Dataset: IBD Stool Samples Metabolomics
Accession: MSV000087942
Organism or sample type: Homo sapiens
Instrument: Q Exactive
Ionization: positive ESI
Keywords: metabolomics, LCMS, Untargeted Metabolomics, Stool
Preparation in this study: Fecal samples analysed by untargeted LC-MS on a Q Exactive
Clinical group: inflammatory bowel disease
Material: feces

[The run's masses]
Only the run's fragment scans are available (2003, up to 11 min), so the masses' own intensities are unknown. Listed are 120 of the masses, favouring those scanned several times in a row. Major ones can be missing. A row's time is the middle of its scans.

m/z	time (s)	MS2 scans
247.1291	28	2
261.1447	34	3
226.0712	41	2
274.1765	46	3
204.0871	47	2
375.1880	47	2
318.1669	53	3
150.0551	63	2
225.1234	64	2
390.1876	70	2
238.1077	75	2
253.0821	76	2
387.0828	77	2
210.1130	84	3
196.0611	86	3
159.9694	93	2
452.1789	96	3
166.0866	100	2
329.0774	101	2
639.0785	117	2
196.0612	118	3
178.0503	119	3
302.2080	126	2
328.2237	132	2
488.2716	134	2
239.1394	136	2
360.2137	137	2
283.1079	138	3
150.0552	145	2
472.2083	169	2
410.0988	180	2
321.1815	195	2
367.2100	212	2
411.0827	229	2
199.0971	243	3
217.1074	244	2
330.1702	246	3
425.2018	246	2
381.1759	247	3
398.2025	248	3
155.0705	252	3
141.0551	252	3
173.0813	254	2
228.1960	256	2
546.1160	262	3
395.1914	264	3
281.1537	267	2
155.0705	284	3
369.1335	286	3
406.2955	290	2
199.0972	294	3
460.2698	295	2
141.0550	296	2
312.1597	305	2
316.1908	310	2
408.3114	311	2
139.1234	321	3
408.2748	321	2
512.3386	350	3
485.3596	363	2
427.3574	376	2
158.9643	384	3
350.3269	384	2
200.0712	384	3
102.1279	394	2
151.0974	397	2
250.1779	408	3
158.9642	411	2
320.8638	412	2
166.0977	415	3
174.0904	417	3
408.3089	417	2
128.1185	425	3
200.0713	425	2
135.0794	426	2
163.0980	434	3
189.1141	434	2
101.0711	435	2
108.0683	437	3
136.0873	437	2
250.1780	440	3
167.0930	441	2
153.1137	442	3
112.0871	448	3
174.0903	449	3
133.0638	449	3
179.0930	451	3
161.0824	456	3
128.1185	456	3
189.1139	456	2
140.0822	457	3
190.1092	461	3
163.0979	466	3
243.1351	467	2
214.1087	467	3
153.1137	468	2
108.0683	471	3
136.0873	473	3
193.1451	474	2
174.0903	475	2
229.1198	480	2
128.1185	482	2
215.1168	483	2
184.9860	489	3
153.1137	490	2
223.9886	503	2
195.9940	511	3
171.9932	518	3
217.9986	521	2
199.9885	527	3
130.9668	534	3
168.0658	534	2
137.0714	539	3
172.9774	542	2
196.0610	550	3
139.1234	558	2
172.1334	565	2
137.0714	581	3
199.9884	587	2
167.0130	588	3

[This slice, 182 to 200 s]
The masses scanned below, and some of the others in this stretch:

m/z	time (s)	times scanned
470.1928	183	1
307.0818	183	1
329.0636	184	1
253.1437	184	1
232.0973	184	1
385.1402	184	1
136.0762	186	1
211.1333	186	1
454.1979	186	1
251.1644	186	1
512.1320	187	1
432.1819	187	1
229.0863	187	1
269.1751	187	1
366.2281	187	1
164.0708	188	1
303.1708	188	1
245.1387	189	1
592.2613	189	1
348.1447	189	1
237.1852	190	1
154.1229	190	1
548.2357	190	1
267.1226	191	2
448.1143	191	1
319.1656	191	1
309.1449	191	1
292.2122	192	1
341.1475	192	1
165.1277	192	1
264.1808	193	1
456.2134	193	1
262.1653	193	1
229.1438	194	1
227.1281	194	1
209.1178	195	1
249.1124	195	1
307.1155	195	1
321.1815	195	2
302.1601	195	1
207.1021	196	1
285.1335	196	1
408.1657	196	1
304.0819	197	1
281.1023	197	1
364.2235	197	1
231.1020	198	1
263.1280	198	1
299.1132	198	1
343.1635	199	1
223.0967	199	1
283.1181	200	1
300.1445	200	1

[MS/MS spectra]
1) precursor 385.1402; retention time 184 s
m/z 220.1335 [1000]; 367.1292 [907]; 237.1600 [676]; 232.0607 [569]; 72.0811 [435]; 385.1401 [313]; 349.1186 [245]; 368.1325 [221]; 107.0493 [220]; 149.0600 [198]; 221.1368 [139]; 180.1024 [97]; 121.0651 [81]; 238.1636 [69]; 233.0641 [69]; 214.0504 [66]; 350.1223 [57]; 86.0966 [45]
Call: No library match. Formula: undetermined. Mass differences fit H2O to 367.1292, 2 H2O to 349.1186. Fragments with one fitting formula: 121.0651 C8H9O+, 107.0493 C7H7O+, 72.0811 C4H10N+.

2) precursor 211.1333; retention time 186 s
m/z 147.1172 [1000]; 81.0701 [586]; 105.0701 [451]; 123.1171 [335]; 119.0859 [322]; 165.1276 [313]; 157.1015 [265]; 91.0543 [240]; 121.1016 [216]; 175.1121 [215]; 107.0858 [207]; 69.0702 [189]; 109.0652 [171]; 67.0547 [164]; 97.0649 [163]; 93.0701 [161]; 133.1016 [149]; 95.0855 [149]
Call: Tentatively the lipid FA 12:2;O2 (C12H20O4, [M+H-H2O]+). Estimated probability 0.50.
Peaks: 175.1121: C12H15O+; 165.1276: C11H17O+; 157.1015: C12H13+; 147.1172: C11H15+; 133.1016: C10H13+; 123.1171: C9H15+; 121.1016: C9H13+; 119.0859: C9H11+; 109.0652: C7H9O+; 107.0858: C8H11+; 105.0701: C8H9+; 97.0649: C6H9O+; 95.0855: C7H11+; 93.0701: C7H9+; 91.0543: C7H7+; 81.0701: C6H9+; 69.0702: C5H9+; 67.0547: C5H7+

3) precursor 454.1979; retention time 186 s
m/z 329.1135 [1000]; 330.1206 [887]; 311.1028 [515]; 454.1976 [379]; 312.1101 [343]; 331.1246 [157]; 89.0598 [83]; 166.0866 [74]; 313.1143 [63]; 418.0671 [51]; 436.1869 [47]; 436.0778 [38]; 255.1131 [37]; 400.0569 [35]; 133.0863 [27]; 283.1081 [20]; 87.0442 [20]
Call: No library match. Formula: undetermined. Fragments with one fitting formula: 166.0866 C9H12NO2+, 89.0598 C4H9O2+.

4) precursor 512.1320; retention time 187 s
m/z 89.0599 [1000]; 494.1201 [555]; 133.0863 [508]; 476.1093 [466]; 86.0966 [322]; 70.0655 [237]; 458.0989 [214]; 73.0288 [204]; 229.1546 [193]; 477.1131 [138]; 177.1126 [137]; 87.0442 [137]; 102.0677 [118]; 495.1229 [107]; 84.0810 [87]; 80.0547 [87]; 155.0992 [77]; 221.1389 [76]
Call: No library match. Formula: undetermined. Fragments with one fitting formula: 133.0863 C6H13O3+, 89.0599 C4H9O2+, 87.0442 C4H7O2+, 86.0966 C5H12N+, 84.0810 C5H10N+, 73.0288 C3H5O2+, 70.0655 C4H8N+. Possible markers: 133.0863 (polyethylene glycol unit), 89.0599 (polyethylene glycol unit), 86.0966 (leucine or isoleucine immonium).

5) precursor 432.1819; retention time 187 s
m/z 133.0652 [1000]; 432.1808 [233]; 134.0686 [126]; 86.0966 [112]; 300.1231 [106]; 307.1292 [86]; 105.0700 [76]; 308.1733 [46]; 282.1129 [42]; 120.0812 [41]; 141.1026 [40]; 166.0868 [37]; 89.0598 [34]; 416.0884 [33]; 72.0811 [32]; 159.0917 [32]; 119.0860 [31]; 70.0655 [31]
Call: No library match. Formula: undetermined. Fragments with one fitting formula: 105.0700 C8H9+, 86.0966 C5H12N+.

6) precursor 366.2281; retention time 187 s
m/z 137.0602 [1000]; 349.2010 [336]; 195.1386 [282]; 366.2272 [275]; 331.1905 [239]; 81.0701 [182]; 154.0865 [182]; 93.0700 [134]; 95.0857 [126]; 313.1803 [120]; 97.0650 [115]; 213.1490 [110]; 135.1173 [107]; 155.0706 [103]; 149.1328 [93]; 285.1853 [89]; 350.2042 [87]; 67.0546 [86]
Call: Likely formula C20H28O5 ([M+NH4]+, ion C20H32NO5+). Estimated probability 0.78.
Peaks: 366.2272: precursor; 349.2010: C20H29O5+; 331.1905: C20H27O4+; 313.1803: C20H25O3+; 285.1853: C19H25O2+; 213.1490: C12H21O3+; 195.1386: C12H19O2+; 155.0706: C8H11O3+; 154.0865: C8H12NO2+; 149.1328: C11H17+; 137.0602: C8H9O2+; 135.1173: C10H15+; 97.0650: C6H9O+; 95.0857: C7H11+; 93.0700: C7H9+; 81.0701: C6H9+; 67.0546: C5H7+

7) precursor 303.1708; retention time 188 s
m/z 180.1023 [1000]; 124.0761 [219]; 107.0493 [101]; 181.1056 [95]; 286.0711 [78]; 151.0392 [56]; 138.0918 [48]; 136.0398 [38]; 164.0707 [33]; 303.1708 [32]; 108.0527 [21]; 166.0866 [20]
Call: Tentative composition C17H23N2O3+. Estimated probability 0.53.
Peaks: 303.1708: precursor; 180.1023: C10H14NO2+; 151.0392: C8H7O3+; 138.0918: C8H12NO+; 124.0761: C7H10NO+; 107.0493: C7H7O+

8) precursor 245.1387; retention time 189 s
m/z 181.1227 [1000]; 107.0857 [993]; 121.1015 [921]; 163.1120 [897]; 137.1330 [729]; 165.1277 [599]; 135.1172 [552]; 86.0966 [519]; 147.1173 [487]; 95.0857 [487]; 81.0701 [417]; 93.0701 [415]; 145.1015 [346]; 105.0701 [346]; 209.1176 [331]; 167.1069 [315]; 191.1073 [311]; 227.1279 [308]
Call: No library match. Formula: undetermined. Mass differences fit H2O to 227.1279, 2 H2O to 209.1176, 3 H2O to 191.1073, CH2O2 + H2O to 181.1227. Fragments with one fitting formula: 165.1277 C11H17O+, 137.1330 C10H17+, 135.1172 C10H15+, 121.1015 C9H13+, 107.0857 C8H11+, 95.0857 C7H11+, 93.0701 C7H9+, 86.0966 C5H12N+, 81.0701 C6H9+. Possible markers: 86.0966 (leucine or isoleucine immonium).

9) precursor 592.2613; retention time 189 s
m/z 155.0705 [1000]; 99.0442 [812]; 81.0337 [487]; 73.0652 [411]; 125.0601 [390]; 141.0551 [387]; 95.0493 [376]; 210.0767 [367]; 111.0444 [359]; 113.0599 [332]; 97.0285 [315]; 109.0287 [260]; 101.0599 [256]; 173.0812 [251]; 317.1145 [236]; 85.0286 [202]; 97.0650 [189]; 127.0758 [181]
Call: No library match. Ranked ion formulas (unconfirmed): C26H42NO14+, score 0.82. Assuming C26H42NO14+: peaks explained: 210.0767 C10H12NO4+, 173.0812 C8H13O4+, 155.0705 C8H11O3+, 141.0551 C7H9O3+, 127.0758 C7H11O2+, 125.0601 C7H9O2+, 113.0599 C6H9O2+, 111.0444 C6H7O2+, 109.0287 C6H5O2+, 101.0599 C5H9O2+, 99.0442 C5H7O2+, 97.0650 C6H9O+, 97.0285 C5H5O2+, 95.0493 C6H7O+, 85.0286 C4H5O2+, 81.0337 C5H5O+, 73.0652 C4H9O+.

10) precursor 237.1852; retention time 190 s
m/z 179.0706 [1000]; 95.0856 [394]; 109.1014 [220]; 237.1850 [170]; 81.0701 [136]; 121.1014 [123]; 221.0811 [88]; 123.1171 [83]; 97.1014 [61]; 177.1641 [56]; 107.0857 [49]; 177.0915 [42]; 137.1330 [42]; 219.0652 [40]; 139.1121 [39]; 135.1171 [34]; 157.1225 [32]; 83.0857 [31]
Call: Likely formula C15H24O2 ([M+H]+, ion C15H25O2+).

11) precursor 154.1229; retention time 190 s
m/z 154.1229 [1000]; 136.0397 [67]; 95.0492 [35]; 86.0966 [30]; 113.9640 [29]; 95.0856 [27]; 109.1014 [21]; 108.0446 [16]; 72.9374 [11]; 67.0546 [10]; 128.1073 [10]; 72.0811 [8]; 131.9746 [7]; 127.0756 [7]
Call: Tentative composition C9H16NO+. Estimated probability 0.89.
Peaks: 154.1229: precursor; 128.1073: C7H14NO+; 109.1014: C8H13+; 95.0856: C7H11+; 95.0492: C6H7O+; 86.0966: C5H12N+; 72.0811: C4H10N+; 67.0546: C5H7+

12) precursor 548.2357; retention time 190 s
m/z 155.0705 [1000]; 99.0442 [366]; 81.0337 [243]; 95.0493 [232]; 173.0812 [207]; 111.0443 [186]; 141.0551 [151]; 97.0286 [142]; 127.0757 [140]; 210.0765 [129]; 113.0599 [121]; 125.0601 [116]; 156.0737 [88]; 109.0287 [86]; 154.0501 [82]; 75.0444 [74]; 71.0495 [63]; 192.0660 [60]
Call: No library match. Ranked ion formulas (unconfirmed): C24H38NO13+, score 0.29. Fragments with one fitting formula: 173.0812 C8H13O4+, 155.0705 C8H11O3+, 154.0501 C7H8NO3+, 141.0551 C7H9O3+, 127.0757 C7H11O2+, 125.0601 C7H9O2+, 113.0599 C6H9O2+, 111.0443 C6H7O2+, 109.0287 C6H5O2+, 99.0442 C5H7O2+, 97.0286 C5H5O2+, 95.0493 C6H7O+, 81.0337 C5H5O+, 75.0444 C3H7O2+, 71.0495 C4H7O+.

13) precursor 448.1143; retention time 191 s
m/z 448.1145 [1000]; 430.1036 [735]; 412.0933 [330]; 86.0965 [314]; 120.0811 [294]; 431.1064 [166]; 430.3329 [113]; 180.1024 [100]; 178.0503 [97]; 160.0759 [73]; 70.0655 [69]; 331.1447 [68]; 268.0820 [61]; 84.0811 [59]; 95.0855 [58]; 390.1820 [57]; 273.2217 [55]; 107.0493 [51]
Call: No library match. Ranked ion formulas (unconfirmed): C23H18N3O7+, score 0.83; C20H24ClNNaO7+, score 0.16. If right, neutral C23H17N3O7, [M+H]+. Assuming C23H18N3O7+: fragment formulas: 430.1036 C23H16N3O6+, 412.0933 C23H14N3O5+, 178.0503 C9H8NO3+, 160.0759 C10H10NO+, 120.0811 C8H10N+, 107.0493 C7H7O+, 70.0655 C4H8N+. Mass differences fit H2O to 430.1036, 2 H2O to 412.0933.

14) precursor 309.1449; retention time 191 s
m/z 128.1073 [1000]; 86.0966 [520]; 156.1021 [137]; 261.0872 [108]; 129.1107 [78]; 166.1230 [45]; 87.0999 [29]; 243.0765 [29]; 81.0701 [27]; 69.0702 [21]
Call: Tentative composition C15H21N2O5+. This spectrum alone may not be enough to confirm it. Estimated probability 0.62.
Peaks: 261.0872: C13H13N2O4+; 166.1230: C10H16NO+; 156.1021: C8H14NO2+; 128.1073: C7H14NO+; 86.0966: C5H12N+

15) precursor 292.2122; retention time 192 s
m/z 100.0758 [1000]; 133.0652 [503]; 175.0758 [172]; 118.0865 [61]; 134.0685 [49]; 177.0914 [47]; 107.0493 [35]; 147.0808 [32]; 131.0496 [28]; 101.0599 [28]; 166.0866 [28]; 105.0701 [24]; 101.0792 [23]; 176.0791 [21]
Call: Ion formula C14H30NO5+; adduct and structure open. This scan alone may not settle the call. Estimated probability 0.93.
Peaks: 133.0652: C9H9O+

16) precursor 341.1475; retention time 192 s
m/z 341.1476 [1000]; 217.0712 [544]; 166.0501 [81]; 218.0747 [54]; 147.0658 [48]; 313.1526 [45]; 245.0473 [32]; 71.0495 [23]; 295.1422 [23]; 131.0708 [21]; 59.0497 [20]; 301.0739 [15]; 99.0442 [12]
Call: Tentative composition C17H22N2NaO4+. This scan alone may not settle the call. Estimated probability 0.83.
Peaks: 341.1476: precursor; 313.1526: C16H22N2NaO3+; 295.1422: C16H20N2NaO2+; 217.0712: C10H12NNaO3+•; 166.0501: C8H8NO3+; 147.0658: C6H11O4+; 71.0495: C4H7O+

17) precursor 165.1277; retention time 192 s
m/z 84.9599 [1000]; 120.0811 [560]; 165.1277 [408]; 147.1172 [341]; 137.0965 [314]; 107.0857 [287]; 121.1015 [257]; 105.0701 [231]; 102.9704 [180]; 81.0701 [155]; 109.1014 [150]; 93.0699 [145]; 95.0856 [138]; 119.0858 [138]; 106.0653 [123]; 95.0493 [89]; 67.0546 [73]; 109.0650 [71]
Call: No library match. Formula: undetermined. Mass differences fit H2O to 147.1172, C2H4 to 137.0965, C2H6O to 119.0858. Fragments with one fitting formula: 147.1172 C11H15+, 137.0965 C9H13O+, 121.1015 C9H13+, 120.0811 C8H10N+, 119.0858 C9H11+, 109.1014 C8H13+, 109.0650 C7H9O+, 107.0857 C8H11+, 106.0653 C7H8N+, 105.0701 C8H9+, 95.0856 C7H11+, 95.0493 C6H7O+, 93.0699 C7H9+, 81.0701 C6H9+, 67.0546 C5H7+. Possible markers: 120.0811 (phenylalanine immonium).

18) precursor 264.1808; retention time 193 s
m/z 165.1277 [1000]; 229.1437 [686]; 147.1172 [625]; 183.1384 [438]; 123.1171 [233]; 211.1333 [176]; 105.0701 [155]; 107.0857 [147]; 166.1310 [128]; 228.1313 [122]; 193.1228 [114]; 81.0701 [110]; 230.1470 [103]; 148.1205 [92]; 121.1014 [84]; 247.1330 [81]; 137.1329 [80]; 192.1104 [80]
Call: Likely formula C12H22O5 ([M+NH4]+, ion C12H26NO5+). Estimated probability 0.99.
Peaks: 229.1437: C12H21O4+; 211.1333: C12H19O3+; 193.1228: C12H17O2+; 183.1384: C11H19O2+; 165.1277: C11H17O+; 147.1172: C11H15+; 137.1329: C10H17+; 123.1171: C9H15+; 121.1014: C9H13+; 107.0857: C8H11+; 105.0701: C8H9+; 81.0701: C6H9+

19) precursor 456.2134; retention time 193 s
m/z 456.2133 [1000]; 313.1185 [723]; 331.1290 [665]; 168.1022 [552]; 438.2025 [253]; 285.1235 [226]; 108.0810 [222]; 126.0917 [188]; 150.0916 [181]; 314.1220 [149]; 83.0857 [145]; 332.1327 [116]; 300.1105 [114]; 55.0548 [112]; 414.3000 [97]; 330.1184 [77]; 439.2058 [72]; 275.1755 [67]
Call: Likely formula C24H29N3O6 ([M+H]+, ion C24H30N3O6+). Estimated probability 0.89.
Peaks: 456.2133: precursor; 438.2025: C24H28N3O5+; 331.1290: C17H19N2O5+; 313.1185: C17H17N2O4+; 300.1105: C16H16N2O4+•; 285.1235: C16H17N2O3+; 275.1755: C16H23N2O2+; 168.1022: C9H14NO2+; 150.0916: C9H12NO+; 126.0917: C7H12NO+; 108.0810: C7H10N+; 83.0857: C6H11+; 55.0548: C4H7+

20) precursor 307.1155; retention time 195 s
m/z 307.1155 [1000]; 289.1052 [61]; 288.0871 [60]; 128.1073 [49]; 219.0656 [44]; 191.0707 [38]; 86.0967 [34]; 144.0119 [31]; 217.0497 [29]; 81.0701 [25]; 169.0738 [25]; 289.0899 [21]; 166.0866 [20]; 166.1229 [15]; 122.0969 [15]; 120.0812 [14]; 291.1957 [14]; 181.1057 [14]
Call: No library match. Formula: undetermined. Mass differences fit H2O to 289.1052. Fragments with one fitting formula: 166.0866 C9H12NO2+, 128.1073 C7H14NO+, 122.0969 C8H12N+, 120.0812 C8H10N+, 86.0967 C5H12N+, 81.0701 C6H9+. Possible markers: 120.0812 (phenylalanine immonium), 86.0967 (leucine or isoleucine immonium).

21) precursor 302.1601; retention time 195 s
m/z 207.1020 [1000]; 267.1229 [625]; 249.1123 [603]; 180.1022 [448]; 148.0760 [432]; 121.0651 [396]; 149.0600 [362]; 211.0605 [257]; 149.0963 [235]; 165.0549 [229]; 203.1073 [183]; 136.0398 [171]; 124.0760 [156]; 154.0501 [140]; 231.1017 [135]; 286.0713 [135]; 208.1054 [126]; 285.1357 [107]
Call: Ion formula C14H24NO6+; adduct and structure open. Estimated probability 1.00.
Peaks: 267.1229: C14H19O5+; 249.1123: C14H17O4+; 231.1017: C14H15O3+; 207.1020: C12H15O3+; 203.1073: C13H15O2+; 180.1022: C10H14NO2+; 165.0549: C9H9O3+; 154.0501: C7H8NO3+; 149.0963: C10H13O+; 149.0600: C9H9O2+; 121.0651: C8H9O+

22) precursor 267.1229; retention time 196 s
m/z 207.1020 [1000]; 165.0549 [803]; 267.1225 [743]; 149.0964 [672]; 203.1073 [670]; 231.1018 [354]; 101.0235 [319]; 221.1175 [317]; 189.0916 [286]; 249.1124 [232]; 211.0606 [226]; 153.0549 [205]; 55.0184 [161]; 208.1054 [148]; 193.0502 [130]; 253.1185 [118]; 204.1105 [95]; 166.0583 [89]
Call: Tentative composition C14H19O5+. Estimated probability 0.79.
Peaks: 267.1225: precursor; 249.1124: C14H17O4+; 231.1018: C14H15O3+; 221.1175: C13H17O3+; 211.0606: C10H11O5+; 207.1020: C12H15O3+; 203.1073: C13H15O2+; 193.0502: C10H9O4+; 189.0916: C12H13O2+; 165.0549: C9H9O3+; 153.0549: C8H9O3+; 149.0964: C10H13O+; 101.0235: C4H5O3+; 55.0184: C3H3O+

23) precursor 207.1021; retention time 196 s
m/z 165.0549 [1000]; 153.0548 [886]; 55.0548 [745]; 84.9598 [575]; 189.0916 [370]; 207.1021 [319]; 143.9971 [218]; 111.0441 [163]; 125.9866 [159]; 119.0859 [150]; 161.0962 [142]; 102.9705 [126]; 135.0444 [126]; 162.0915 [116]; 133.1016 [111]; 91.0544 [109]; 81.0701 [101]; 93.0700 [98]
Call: Ion formula C12H15O3+; adduct and structure open. Estimated probability 0.99.
Peaks: 207.1021: precursor; 189.0916: C12H13O2+; 165.0549: C9H9O3+; 161.0962: C11H13O+; 153.0548: C8H9O3+; 135.0444: C8H7O2+; 133.1016: C10H13+; 119.0859: C9H11+; 111.0441: C6H7O2+; 93.0700: C7H9+; 91.0544: C7H7+; 81.0701: C6H9+; 55.0548: C4H7+

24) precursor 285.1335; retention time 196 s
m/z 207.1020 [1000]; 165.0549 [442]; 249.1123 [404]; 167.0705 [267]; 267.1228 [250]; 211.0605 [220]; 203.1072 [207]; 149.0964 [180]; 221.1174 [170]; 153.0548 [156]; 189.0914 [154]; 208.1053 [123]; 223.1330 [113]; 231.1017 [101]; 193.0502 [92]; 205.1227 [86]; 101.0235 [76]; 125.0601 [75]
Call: Likely formula C14H20O6 ([M+H]+, ion C14H21O6+). Estimated probability 0.97.
Peaks: 267.1228: C14H19O5+; 249.1123: C14H17O4+; 231.1017: C14H15O3+; 223.1330: C13H19O3+; 221.1174: C13H17O3+; 211.0605: C10H11O5+; 207.1020: C12H15O3+; 205.1227: C13H17O2+; 203.1072: C13H15O2+; 189.0914: C12H13O2+; 167.0705: C9H11O3+; 165.0549: C9H9O3+; 153.0548: C8H9O3+; 149.0964: C10H13O+; 125.0601: C7H9O2+; 101.0235: C4H5O3+
Structure candidates for C14H20O6 [M+H]+, most likely first: Cc1c(CCCC(C)O)oc(CCC(=O)O)c1C(=O)O 21%; none of these 79%

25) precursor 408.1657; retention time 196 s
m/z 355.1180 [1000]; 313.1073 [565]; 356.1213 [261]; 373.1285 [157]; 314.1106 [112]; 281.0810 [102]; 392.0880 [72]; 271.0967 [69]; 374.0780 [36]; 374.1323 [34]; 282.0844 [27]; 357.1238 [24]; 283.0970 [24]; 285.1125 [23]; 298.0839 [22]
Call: [M+NH4]+ of C20H22O8; best candidate, uncertain: COc1cc(CCC(=O)O)cc(-c2cc(CCC(=O)O)cc(OC)c2O)c1O. Estimated probability 0.64.
Peaks: 373.1285: C20H21O7+; 355.1180: C20H19O6+; 313.1073: C18H17O5+; 281.0810: C17H13O4+; 271.0967: C16H15O4+
Structure candidates for C20H22O8 [M+NH4]+, most likely first: COc1cc(CCC(=O)O)cc(-c2cc(CCC(=O)O)cc(OC)c2O)c1O 64%; none of these 36%

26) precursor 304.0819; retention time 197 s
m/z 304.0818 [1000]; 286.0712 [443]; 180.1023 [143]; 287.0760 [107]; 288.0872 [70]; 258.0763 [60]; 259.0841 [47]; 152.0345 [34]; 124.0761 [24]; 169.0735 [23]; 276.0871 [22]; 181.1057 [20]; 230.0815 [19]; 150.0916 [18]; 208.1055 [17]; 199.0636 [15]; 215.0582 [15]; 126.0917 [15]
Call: Likely formula C15H13NO6 ([M+H]+, ion C15H14NO6+). Estimated probability 0.74.
Peaks: 304.0818: precursor; 286.0712: C15H12NO5+; 276.0871: C14H14NO5+; 259.0841: C14H13NO4+•; 258.0763: C14H12NO4+; 230.0815: C13H12NO3+; 152.0345: C7H6NO3+; 124.0761: C7H10NO+

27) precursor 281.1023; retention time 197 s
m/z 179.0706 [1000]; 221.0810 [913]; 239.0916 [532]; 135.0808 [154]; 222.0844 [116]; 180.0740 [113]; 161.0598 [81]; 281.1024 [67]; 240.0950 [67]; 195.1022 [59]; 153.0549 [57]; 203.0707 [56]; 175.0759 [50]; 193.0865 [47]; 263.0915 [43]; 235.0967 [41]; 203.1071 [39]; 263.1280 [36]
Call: Likely formula C14H16O6 ([M+H]+, ion C14H17O6+). Estimated probability 0.86.
Peaks: 281.1024: precursor; 263.0915: C14H15O5+; 239.0916: C12H15O5+; 235.0967: C13H15O4+; 221.0810: C12H13O4+; 203.0707: C12H11O3+; 195.1022: C11H15O3+; 193.0865: C11H13O3+; 179.0706: C10H11O3+; 175.0759: C11H11O2+; 161.0598: C10H9O2+; 153.0549: C8H9O3+; 135.0808: C9H11O+

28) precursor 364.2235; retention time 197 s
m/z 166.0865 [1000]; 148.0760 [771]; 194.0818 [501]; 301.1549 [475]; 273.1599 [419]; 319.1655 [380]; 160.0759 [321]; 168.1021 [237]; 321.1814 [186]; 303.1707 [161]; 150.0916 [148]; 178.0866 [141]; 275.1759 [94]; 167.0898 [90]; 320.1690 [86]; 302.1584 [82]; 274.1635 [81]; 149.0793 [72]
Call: Tentative composition C19H30N3O4+. This ion alone may not settle the call. Estimated probability 0.70.
Peaks: 321.1814: C17H25N2O4+; 319.1655: C17H23N2O4+; 303.1707: C17H23N2O3+; 301.1549: C17H21N2O3+; 275.1759: C16H23N2O2+; 273.1599: C16H21N2O2+; 194.0818: C10H12NO3+; 178.0866: C10H12NO2+; 168.1021: C9H14NO2+; 166.0865: C9H12NO2+; 160.0759: C10H10NO+; 150.0916: C9H12NO+; 148.0760: C9H10NO+

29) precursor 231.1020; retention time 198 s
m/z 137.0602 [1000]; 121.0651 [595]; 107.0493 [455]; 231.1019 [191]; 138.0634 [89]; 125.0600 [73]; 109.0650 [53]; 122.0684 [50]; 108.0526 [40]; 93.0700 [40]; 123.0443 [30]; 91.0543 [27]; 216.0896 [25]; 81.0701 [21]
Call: Putatively Dihydroresveratrol (C14H14O3, [M+H]+): Oc1ccc(CCc2cc(O)cc(O)c2)cc1.
Peaks: 231.1019: precursor; 137.0602: C8H9O2+; 125.0600: C7H9O2+; 121.0651: C8H9O+; 107.0493: C7H7O+ hydroxybenzyl

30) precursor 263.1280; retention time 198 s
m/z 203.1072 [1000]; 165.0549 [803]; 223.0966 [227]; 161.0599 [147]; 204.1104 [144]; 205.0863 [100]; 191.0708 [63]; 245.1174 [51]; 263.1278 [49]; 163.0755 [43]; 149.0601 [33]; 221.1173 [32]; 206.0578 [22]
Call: Ion formula C15H19O4+; adduct and structure open. Estimated probability 1.00.
Peaks: 263.1278: precursor; 245.1174: C15H17O3+; 223.0966: C12H15O4+; 205.0863: C12H13O3+; 203.1072: C13H15O2+; 191.0708: C11H11O3+; 165.0549: C9H9O3+; 163.0755: C10H11O2+; 161.0599: C10H9O2+

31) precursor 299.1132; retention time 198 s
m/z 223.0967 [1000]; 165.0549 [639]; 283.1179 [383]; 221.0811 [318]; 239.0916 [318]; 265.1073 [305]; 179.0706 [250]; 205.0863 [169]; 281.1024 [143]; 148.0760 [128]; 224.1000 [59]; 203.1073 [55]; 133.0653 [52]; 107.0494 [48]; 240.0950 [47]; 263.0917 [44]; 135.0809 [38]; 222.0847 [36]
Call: Tentative composition C14H19O7+. Estimated probability 0.84.
Peaks: 281.1024: C14H17O6+; 263.0917: C14H15O5+; 239.0916: C12H15O5+; 223.0967: C12H15O4+; 221.0811: C12H13O4+; 205.0863: C12H13O3+; 203.1073: C13H15O2+; 179.0706: C10H11O3+; 165.0549: C9H9O3+; 133.0653: C9H9O+; 107.0494: C7H7O+

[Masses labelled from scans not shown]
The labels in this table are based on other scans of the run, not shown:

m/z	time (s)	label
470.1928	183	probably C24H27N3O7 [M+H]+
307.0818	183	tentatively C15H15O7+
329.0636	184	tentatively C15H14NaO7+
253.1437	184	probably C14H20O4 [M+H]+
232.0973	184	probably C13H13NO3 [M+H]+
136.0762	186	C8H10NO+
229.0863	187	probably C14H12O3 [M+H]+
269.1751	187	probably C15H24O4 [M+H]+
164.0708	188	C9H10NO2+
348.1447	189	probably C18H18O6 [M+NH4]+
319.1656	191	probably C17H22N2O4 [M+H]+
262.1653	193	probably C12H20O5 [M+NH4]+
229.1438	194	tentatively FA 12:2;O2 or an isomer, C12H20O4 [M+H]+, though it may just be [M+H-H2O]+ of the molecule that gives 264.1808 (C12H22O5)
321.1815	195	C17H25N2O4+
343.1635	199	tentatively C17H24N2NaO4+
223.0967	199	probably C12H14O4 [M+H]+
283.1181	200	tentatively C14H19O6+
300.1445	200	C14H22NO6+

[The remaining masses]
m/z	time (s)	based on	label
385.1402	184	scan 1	no label
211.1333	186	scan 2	tentatively FA 12:2;O2, C12H20O4 [M+H-H2O]+
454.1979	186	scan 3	no label
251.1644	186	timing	probably [M+H-H2O]+ of the molecule that gives 269.1751 (C15H24O4)
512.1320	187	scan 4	no label
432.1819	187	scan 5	no label
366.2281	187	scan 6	probably C20H28O5 [M+NH4]+
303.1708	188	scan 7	tentatively C17H23N2O3+
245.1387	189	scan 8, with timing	probably [M+H]+ of the molecule that gives 262.1653 (C12H20O5)
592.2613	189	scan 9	no label
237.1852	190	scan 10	probably C15H24O2 [M+H]+
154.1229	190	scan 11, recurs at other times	tentatively C9H16NO+ (perhaps background, or a peak's tail)
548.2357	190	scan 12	no label
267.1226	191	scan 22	tentatively C14H19O5+
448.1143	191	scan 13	no label
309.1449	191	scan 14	tentatively C15H21N2O5+
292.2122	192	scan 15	probably C14H30NO5+
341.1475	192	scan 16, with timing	probably [M+Na]+ of the molecule that gives 319.1656 (C17H22N2O4)
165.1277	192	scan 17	no label
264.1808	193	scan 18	probably C12H22O5 [M+NH4]+
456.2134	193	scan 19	probably C24H29N3O6 [M+H]+
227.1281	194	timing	probably [M+H-H2O]+ of the molecule that gives 262.1653 (C12H20O5)
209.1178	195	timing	probably [M+H-2H2O]+ of the molecule that gives 262.1653 (C12H20O5)
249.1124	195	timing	probably [M+H-2H2O]+ of the molecule that gives 285.1335 (C14H20O6)
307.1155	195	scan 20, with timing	probably [M+Na]+ of the molecule that gives 285.1335 (C14H20O6)
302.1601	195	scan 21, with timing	probably [M+NH4]+ of the molecule that gives 285.1335 (C14H20O6)
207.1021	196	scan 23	C12H15O3+
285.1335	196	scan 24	probably C14H20O6 [M+H]+
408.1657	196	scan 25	tentatively COc1cc(CCC(=O)O)cc(-c2cc(CCC(=O)O)cc(OC)c2O)c1O, C20H22O8 [M+NH4]+
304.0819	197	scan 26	probably C15H13NO6 [M+H]+
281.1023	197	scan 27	probably C14H16O6 [M+H]+
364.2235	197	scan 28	tentatively C19H30N3O4+
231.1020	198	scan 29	putatively Dihydroresveratrol, C14H14O3 [M+H]+
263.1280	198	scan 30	C15H19O4+
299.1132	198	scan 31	tentatively C14H19O7+

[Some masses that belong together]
- At 187 s, 2 masses probably come from one molecule, C15H24O4: 269.1751 [M+H]+ and 251.1644 [M+H-H2O]+.
- At 191 s, 2 masses probably come from one molecule, C17H22N2O4: 319.1656 [M+H]+ and 341.1475 [M+Na]+.
- At 193 s, 4 masses probably come from one molecule, C12H20O5: 262.1653 [M+NH4]+, 245.1387 [M+H]+, 227.1281 [M+H-H2O]+ and 209.1178 [M+H-2H2O]+.
- At 196 s, 4 masses probably come from one molecule, C14H20O6: 285.1335 [M+H]+, 307.1155 [M+Na]+, 302.1601 [M+NH4]+ and 249.1124 [M+H-2H2O]+.